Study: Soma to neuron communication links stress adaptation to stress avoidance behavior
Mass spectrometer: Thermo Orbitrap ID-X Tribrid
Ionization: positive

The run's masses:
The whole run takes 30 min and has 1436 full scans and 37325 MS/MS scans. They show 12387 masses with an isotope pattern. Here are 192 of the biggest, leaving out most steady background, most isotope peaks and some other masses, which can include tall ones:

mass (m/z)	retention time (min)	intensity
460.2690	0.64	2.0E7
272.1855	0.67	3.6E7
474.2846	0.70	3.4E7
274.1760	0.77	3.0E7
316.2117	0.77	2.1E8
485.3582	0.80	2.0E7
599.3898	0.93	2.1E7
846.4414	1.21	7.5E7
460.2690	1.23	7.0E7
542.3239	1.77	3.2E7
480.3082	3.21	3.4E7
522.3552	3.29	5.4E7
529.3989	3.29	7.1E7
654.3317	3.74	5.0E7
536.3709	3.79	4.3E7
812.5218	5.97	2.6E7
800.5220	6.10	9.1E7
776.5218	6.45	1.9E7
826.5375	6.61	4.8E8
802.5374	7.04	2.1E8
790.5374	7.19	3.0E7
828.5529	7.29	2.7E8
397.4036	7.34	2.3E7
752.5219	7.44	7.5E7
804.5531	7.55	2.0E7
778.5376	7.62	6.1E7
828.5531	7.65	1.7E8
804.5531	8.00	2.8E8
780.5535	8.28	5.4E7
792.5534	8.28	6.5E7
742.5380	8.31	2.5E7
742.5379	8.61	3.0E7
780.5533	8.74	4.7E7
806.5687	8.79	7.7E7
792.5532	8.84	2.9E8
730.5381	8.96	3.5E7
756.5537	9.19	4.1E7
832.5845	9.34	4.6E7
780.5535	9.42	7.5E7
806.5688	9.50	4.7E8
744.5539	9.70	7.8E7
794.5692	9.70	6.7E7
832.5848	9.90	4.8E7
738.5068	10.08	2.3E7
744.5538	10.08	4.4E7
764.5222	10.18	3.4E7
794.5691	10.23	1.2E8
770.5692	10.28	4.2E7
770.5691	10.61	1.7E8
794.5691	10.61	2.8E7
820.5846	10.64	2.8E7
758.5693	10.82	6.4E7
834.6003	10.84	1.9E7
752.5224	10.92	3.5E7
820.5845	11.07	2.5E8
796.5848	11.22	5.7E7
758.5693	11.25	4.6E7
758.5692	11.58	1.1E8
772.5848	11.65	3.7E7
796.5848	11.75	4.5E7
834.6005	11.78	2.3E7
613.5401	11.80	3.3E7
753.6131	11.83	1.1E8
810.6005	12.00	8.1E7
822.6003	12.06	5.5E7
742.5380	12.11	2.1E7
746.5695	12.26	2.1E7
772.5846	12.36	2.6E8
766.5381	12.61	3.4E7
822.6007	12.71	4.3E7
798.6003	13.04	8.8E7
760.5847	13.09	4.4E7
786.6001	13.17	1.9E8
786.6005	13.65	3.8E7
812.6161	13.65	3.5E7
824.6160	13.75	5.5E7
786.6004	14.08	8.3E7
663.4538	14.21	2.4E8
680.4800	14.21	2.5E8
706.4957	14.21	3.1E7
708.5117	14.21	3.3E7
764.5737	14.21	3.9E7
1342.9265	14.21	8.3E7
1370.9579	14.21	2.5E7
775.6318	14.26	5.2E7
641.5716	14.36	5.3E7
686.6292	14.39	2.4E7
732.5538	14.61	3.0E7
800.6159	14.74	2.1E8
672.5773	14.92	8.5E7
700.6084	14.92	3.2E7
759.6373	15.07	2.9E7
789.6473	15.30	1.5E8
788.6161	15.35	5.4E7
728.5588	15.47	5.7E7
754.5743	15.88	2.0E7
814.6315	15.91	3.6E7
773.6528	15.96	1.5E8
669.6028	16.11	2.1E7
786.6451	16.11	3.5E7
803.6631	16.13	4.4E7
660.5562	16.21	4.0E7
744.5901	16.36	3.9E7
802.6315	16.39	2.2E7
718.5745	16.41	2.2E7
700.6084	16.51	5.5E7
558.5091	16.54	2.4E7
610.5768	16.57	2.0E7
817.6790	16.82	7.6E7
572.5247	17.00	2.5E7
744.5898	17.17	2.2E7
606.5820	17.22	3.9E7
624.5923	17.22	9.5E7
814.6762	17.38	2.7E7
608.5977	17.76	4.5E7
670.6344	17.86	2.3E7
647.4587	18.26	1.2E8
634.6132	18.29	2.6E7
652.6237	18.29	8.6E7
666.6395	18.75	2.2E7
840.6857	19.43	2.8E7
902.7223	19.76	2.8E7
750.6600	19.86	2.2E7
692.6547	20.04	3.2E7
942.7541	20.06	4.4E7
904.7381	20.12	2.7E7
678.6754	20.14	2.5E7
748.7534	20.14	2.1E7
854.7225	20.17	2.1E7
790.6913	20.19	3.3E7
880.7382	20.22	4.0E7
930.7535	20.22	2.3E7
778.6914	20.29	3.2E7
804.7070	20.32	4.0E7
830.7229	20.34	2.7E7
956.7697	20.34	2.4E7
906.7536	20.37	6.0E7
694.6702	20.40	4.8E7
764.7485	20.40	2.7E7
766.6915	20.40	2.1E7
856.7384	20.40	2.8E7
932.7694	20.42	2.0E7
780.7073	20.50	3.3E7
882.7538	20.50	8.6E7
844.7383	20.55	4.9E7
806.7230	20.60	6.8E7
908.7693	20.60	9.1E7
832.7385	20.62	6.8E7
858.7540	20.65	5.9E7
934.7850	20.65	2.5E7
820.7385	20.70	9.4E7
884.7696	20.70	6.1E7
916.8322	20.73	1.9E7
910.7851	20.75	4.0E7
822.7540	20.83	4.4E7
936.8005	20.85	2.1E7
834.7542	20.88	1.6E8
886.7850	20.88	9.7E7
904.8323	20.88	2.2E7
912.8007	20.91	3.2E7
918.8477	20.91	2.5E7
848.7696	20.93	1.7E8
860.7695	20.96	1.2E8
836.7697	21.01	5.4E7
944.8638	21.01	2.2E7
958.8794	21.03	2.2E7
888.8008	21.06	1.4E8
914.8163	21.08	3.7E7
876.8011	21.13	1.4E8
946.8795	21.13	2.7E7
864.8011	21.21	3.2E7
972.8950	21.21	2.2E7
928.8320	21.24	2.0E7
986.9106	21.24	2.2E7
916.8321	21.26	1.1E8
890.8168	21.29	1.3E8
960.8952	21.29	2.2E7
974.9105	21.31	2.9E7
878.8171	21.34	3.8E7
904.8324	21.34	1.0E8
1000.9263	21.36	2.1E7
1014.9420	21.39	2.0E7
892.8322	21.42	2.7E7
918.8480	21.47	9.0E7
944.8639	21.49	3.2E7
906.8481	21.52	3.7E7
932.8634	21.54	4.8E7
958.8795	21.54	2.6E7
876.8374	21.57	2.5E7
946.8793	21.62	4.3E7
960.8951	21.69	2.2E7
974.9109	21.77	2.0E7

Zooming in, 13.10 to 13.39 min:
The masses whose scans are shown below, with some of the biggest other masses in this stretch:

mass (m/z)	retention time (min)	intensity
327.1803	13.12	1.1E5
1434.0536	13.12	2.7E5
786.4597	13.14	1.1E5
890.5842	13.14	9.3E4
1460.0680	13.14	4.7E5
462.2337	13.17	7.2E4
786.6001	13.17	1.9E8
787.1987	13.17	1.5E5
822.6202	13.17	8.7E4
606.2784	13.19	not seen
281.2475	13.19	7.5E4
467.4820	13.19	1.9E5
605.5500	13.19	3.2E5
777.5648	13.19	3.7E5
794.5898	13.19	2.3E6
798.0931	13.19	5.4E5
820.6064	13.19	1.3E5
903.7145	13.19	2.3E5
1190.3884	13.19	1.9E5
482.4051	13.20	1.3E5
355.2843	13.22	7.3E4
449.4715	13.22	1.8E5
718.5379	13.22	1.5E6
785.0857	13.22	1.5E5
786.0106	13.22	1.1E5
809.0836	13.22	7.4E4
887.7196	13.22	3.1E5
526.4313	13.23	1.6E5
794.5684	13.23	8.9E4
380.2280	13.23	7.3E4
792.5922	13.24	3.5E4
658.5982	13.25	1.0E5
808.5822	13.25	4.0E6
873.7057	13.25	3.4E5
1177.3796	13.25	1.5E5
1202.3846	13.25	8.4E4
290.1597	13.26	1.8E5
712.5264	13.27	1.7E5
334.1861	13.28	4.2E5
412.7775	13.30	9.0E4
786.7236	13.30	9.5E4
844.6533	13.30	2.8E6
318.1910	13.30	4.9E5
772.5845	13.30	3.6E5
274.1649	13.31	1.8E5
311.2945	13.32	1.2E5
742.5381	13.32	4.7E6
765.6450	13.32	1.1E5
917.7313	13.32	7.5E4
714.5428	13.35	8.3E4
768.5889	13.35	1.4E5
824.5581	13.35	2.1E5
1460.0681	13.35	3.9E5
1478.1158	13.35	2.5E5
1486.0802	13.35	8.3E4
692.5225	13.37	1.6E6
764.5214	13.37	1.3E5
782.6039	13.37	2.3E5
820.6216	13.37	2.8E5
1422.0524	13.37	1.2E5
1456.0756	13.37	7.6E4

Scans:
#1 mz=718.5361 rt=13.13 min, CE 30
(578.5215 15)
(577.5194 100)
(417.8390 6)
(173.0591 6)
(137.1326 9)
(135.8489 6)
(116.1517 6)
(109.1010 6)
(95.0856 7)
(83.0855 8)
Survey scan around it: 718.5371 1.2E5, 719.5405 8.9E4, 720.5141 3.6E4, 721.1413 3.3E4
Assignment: Lipid: PE 34:1 (C39H76NO8P, [M+H]+).
Annotated peaks: 577.5194 C37H69O4+ (C2H8NO4P lost); 173.0591 C11H9O2+; 137.1326 C10H17+; 109.1010 C8H13+; 95.0856 C7H11+; 83.0855 C6H11+

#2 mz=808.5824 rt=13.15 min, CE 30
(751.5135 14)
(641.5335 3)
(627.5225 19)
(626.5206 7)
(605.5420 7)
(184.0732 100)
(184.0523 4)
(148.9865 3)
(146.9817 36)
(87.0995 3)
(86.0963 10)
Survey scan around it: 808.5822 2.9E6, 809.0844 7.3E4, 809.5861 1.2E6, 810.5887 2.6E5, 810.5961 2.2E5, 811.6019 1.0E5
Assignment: Best ion formula, uncertain: C44H84NNaO8P+. Likely class: Glycerophospholipids. This scan alone may not settle the call.
Annotated peaks: 146.9817 C2H5NaO4P+; 86.0963 C5H12N+

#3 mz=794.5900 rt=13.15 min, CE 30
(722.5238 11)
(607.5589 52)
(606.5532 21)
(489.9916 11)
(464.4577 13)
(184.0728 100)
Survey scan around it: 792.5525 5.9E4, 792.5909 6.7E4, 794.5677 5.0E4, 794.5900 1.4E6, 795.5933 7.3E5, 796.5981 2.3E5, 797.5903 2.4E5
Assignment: Ion formula C42H85NO10P+; adduct and structure open. Likely class: Glycerophospholipids. This scan alone may not settle the call.
Annotated peaks: 722.5238 C42H75O7P+•; 184.0728 C5H15NO4P+

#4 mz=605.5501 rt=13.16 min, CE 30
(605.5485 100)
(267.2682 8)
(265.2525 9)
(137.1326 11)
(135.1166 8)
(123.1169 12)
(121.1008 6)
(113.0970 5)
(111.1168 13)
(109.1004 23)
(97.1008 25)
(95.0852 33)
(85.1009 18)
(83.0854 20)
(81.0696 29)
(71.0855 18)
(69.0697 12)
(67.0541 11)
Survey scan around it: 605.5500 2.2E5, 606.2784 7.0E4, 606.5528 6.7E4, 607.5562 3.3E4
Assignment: Ion formula C39H73O4+; adduct and structure open. Likely class: Glycerolipids.
Annotated peaks: 605.5485 C39H73O4+ (precursor); 267.2682 C18H35O+; 265.2525 C18H33O+; 137.1326 C10H17+; 135.1166 C10H15+; 123.1169 C9H15+; 121.1008 C9H13+; 111.1168 C8H15+; 109.1004 C8H13+; 97.1008 C7H13+; 95.0852 C7H11+; 85.1009 C6H13+; 83.0854 C6H11+; 81.0696 C6H9+; 71.0855 C5H11+; 69.0697 C5H9+; 67.0541 C5H7+

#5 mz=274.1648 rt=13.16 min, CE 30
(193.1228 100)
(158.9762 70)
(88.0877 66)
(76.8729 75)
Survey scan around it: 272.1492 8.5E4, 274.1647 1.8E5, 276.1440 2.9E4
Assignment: Best ion formula, uncertain: C13H24NO5+. This scan alone may not settle the call.
Annotated peaks: 193.1228 C12H17O2+

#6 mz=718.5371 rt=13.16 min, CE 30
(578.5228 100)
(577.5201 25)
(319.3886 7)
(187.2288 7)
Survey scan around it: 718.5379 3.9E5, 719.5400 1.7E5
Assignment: Ion formula C39H77NO8P+; adduct and structure open. This scan alone may not settle the call.

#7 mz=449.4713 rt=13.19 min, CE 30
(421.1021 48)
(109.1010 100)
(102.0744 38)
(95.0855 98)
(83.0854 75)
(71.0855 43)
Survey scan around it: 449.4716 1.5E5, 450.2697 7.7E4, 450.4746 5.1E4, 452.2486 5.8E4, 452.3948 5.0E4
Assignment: Formula only (level 4): ion C31H61O+; adduct uncertain.
Annotated peaks: 109.1010 C8H13+; 95.0855 C7H11+; 83.0854 C6H11+; 71.0855 C5H11+

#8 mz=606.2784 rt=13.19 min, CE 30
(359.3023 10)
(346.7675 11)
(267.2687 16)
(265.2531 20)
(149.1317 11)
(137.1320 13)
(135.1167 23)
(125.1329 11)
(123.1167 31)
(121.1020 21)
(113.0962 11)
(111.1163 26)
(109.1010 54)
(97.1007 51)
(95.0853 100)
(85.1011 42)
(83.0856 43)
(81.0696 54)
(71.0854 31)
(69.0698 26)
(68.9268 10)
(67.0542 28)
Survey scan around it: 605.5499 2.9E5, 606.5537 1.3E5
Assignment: Low-mass fragments fit 137.1320 C10H17+, 135.1167 C10H15+, 123.1167 C9H15+, 113.0962 C7H13O+, 111.1163 C8H15+, 109.1010 C8H13+, 97.1007 C7H13+, 95.0853 C7H11+, 85.1011 C6H13+, 83.0856 C6H11+, 81.0696 C6H9+, 71.0854 C5H11+, 69.0698 C5H9+, 67.0542 C5H7+. Ranked ion formulas (unconfirmed): C31H41N3NaO8+, score 0.13.

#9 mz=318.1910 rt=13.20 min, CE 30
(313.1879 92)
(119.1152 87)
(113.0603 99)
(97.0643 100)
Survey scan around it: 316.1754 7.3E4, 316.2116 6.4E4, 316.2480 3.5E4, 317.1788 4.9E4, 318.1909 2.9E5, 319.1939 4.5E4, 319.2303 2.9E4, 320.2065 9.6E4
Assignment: Best ion formula, uncertain: C15H28NO6+.
Annotated peaks: 113.0603 C6H9O2+; 97.0643 C6H9O+

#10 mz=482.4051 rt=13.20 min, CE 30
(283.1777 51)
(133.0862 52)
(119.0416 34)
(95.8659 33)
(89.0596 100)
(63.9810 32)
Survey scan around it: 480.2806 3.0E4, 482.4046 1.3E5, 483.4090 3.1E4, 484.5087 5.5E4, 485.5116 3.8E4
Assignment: C25H56NO7+; most likely C25H52O7 as [M+NH4]+. No structure assigned. Likely class: Organooxygen compounds. This scan alone may not settle the call.
Chance of each structure for C25H52O7 [M+NH4]+: CCCCCCCCCCCCCOCCOCCOCCOCCOCCOCCO (0.25); CCCCCCCCCCCC(C)OCCOCCOCCOCCOCCOCCO (in silico) (0.05); not listed (0.70)

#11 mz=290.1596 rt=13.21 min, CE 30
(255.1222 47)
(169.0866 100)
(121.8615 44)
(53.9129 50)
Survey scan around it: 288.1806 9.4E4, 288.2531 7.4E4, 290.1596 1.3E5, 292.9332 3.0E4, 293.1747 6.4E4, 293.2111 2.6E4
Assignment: Ion formula C13H24NO6+; adduct and structure open. This scan alone may not settle the call.
Annotated peaks: 255.1222 C13H19O5+ (H2O + NH3 lost); 169.0866 C9H13O3+ (C4H11NO3 lost)
Chance of each structure for C13H23NO6 [M+H]+: diethyl 2-[(2S)-4-methyl-1-nitropentan-2-yl]propanedioate, CCOC(=O)C(C(=O)OCC)C(CC(C)C)C[N+](=O)[O-] (0.20); not listed (0.80)

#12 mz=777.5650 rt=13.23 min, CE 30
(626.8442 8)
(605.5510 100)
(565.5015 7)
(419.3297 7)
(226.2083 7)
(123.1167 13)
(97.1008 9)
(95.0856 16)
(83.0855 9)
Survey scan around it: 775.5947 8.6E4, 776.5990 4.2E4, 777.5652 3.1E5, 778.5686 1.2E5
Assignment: C42H82O10P+; most likely C42H81O10P as [M+H]+. No structure assigned. Likely class: Glycerophospholipids. This scan alone may not settle the call.
Annotated peaks: 605.5510 C39H73O4+ (C3H9O6P lost); 419.3297 C30H43O+; 123.1167 C9H15+; 97.1008 C7H13+; 95.0856 C7H11+; 83.0855 C6H11+

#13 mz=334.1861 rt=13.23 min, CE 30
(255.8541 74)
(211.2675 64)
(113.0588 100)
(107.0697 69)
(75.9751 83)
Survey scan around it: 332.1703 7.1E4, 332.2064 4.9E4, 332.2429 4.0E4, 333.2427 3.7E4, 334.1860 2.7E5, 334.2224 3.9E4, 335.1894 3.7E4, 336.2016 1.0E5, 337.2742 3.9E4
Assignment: Ion formula C15H28NO7+; adduct and structure open. This scan alone may not settle the call. Some main peaks are unassigned, so the spectrum may be mixed.

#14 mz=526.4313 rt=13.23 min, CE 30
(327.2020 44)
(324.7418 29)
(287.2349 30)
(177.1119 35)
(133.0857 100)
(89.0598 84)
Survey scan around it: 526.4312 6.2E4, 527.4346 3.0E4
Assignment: C27H60NO8+; most likely C27H56O8 as [M+NH4]+. No structure assigned. Likely class: Organooxygen compounds.
Chance of each structure for C27H56O8 [M+NH4]+: CCCCCCCCCCCCCOCCOCCOCCOCCOCCOCCOCCO (0.19); CCCCCCCCCCCC(C)OCCOCCOCCOCCOCCOCCOCCO (in silico) (0.10); not listed (0.71)

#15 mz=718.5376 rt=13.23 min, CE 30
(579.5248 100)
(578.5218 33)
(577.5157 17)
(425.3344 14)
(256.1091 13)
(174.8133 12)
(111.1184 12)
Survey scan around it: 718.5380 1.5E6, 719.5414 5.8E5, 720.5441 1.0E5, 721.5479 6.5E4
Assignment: C39H77NO8P+; most likely C39H76NO8P as [M+H]+. No structure assigned. Likely class: Glycerophospholipids.
Annotated peaks: 256.1091 C12H19NO3P+

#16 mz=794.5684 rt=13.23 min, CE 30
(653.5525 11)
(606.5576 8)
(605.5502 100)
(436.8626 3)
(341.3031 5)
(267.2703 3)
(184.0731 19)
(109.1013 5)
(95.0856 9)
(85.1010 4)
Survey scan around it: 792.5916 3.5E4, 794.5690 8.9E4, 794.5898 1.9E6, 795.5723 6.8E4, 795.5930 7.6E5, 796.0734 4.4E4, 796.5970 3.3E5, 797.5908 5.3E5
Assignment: Best ion formula, uncertain: C43H82NNaO8P+. Another ion of the same compound would help confirm this. The spectrum may be mixed.
Annotated peaks: 605.5502 C39H73O4+ (C4H9NNaO4P lost); 109.1013 C8H13+; 95.0856 C7H11+

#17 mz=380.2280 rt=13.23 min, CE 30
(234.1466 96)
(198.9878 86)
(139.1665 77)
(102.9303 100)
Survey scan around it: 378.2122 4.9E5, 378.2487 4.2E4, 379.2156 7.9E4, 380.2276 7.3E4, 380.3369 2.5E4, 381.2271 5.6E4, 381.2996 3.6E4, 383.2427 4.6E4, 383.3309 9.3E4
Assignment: Best ion formula, uncertain: C17H34NO8+. Another ion of the same compound would help confirm this.

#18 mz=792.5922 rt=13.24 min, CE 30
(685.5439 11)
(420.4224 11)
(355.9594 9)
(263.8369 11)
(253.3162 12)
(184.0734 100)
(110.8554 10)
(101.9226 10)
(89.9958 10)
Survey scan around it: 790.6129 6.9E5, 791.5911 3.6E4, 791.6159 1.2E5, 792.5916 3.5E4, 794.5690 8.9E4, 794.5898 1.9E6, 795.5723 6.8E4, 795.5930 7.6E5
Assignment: Lipid: PC O-38:6 (C46H82NO7P, [M+H]+). Only the total of carbons and double bonds is known.
Annotated peaks: 184.0734 C5H15NO4P+

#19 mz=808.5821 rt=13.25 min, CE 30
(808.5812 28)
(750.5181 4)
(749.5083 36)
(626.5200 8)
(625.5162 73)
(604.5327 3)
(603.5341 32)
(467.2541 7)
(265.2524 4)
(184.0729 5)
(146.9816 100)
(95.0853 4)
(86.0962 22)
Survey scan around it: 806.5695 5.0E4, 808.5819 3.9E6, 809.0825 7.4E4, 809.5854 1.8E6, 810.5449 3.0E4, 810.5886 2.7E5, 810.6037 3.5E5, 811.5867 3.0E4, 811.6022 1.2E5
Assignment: Ion formula C44H84NNaO8P+; adduct and structure open. Likely class: Glycerophospholipids.
Annotated peaks: 808.5812 C44H84NNaO8P+ (precursor); 749.5083 C41H75NaO8P+ (C3H9N lost); 603.5341 C39H71O4+; 146.9816 C2H5NaO4P+; 86.0962 C5H12N+

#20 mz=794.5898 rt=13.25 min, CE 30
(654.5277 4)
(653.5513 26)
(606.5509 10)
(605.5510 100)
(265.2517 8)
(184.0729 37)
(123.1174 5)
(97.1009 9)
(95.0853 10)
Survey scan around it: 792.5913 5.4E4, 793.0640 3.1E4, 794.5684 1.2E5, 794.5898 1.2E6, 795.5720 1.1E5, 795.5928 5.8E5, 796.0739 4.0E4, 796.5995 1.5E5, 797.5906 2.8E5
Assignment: Appears at about the same time as scan 12, and together they fit one molecule, C42H81O10P, as [M+H]+ there and [M+NH4]+ here. So this ion is probably C42H85NO10P+.
Annotated peaks: 654.5277 C38H72NO7+; 265.2517 C18H33O+; 184.0729 C5H15NO4P+; 123.1174 C9H15+; 97.1009 C7H13+; 95.0853 C7H11+

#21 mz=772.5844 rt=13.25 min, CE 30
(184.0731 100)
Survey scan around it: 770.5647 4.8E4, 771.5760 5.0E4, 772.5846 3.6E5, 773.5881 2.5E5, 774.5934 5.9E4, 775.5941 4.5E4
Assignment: Ion formula C43H83NO8P+; adduct and structure open. Likely class: Glycerophospholipids.
Annotated peaks: 184.0731 C5H15NO4P+

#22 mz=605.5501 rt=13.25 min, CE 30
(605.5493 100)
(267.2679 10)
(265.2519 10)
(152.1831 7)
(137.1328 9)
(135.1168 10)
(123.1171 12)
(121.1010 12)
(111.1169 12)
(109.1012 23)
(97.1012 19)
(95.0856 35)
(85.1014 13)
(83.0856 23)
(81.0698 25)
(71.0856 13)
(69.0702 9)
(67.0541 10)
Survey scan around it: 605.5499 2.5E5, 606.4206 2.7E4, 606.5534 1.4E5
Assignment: Comes out with scan 12, which has this ion among its fragments, so it may be a piece formed before the scan. From this scan alone: Ion formula C39H73O4+; adduct and structure open. Likely class: Glycerolipids.
Annotated peaks: 605.5493 C39H73O4+ (precursor); 267.2679 C18H35O+; 265.2519 C18H33O+; 137.1328 C10H17+; 135.1168 C10H15+; 123.1171 C9H15+; 121.1010 C9H13+; 111.1169 C8H15+; 109.1012 C8H13+; 97.1012 C7H13+; 95.0856 C7H11+; 85.1014 C6H13+; 83.0856 C6H11+; 81.0698 C6H9+; 71.0856 C5H11+; 69.0702 C5H9+; 67.0541 C5H7+

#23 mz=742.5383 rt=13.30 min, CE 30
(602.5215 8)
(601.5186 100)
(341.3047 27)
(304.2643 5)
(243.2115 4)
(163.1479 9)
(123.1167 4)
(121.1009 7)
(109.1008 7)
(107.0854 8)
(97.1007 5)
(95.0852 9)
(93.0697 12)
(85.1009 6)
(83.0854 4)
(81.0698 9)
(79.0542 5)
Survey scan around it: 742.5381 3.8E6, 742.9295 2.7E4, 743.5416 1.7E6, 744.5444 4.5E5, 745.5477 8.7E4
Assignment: Lipid: PE 36:3 (C41H76NO8P, [M+H]+). Only the total of carbons and double bonds is known.
Annotated peaks: 601.5186 C39H69O4+ (C2H8NO4P lost); 341.3047 C21H41O3+; 163.1479 C12H19+; 123.1167 C9H15+; 121.1009 C9H13+; 109.1008 C8H13+; 107.0854 C8H11+; 97.1007 C7H13+; 95.0852 C7H11+; 93.0697 C7H9+; 85.1009 C6H13+; 81.0698 C6H9+; 79.0542 C6H7+

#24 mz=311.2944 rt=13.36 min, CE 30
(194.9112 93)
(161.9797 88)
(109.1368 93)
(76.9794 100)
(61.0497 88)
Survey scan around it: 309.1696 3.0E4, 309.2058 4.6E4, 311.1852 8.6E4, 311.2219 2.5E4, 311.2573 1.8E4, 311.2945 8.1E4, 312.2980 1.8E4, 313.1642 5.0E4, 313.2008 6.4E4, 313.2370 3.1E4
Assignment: Ion formula C20H39O2+; adduct and structure open. This scan alone may not settle the call. Some main peaks are unassigned, so the spectrum may be mixed. The spectrum may be mixed.

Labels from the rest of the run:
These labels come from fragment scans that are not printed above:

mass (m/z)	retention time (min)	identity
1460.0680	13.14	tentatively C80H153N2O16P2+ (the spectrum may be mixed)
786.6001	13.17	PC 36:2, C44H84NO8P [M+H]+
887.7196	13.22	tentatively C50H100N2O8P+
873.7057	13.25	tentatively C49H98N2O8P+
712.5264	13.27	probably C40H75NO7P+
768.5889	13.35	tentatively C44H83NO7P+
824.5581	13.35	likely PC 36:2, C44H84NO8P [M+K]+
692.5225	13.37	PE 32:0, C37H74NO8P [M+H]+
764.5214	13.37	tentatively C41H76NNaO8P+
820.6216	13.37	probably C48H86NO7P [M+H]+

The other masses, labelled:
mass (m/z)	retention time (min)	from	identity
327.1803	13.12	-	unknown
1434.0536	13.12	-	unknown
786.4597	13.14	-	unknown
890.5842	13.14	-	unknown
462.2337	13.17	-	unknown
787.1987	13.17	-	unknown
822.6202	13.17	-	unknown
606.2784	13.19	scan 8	unknown
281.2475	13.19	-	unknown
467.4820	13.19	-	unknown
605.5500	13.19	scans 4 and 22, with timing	C39H73O4+, probably an in-source fragment of the molecule that gives 777.5648 (C42H81O10P)
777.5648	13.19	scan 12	probably C42H81O10P [M+H]+
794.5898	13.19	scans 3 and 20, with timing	probably [M+NH4]+ of the molecule that gives 777.5648 (C42H81O10P)
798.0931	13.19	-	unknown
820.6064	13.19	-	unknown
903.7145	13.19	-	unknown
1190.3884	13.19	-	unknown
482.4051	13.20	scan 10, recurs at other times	probably C25H52O7 [M+NH4]+ (perhaps background, or a peak's tail)
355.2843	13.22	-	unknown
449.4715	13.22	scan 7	C31H61O+
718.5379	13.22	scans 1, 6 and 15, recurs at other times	PE 34:1, C39H76NO8P [M+H]+ (perhaps background, or a peak's tail)
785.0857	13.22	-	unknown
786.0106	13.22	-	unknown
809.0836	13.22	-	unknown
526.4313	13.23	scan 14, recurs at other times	probably C27H56O8 [M+NH4]+ (perhaps background, or a peak's tail)
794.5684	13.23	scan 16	tentatively C43H82NNaO8P+ (the spectrum may be mixed)
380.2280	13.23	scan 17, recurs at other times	tentatively C17H34NO8+ (perhaps background, or a peak's tail)
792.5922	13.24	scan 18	PC O-38:6, C46H82NO7P [M+H]+
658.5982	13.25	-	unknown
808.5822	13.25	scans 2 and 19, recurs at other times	tentatively C44H84NNaO8P+ (perhaps background, or a peak's tail)
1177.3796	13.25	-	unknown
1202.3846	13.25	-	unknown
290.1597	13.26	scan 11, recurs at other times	probably C13H24NO6+ (perhaps background, or a peak's tail)
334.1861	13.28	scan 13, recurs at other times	probably C15H28NO7+ (the spectrum may be mixed) (perhaps background, or a peak's tail)
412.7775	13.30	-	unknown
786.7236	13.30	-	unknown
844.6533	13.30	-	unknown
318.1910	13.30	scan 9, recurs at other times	tentatively C15H28NO6+ (perhaps background, or a peak's tail)
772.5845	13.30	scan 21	C43H83NO8P+
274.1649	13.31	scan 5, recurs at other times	tentatively C13H24NO5+ (perhaps background, or a peak's tail)
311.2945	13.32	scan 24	probably C20H39O2+ (the spectrum may be mixed)
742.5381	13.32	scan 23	PE 36:3, C41H76NO8P [M+H]+
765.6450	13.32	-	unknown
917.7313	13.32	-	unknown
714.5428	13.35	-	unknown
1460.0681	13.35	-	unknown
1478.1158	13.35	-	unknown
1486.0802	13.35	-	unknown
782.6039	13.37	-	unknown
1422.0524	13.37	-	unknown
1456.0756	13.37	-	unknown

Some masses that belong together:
- At 13.19 min, 3 masses probably come from one molecule, C42H81O10P: 777.5648 [M+H]+, 794.5898 [M+NH4]+ and 605.5500 fragment.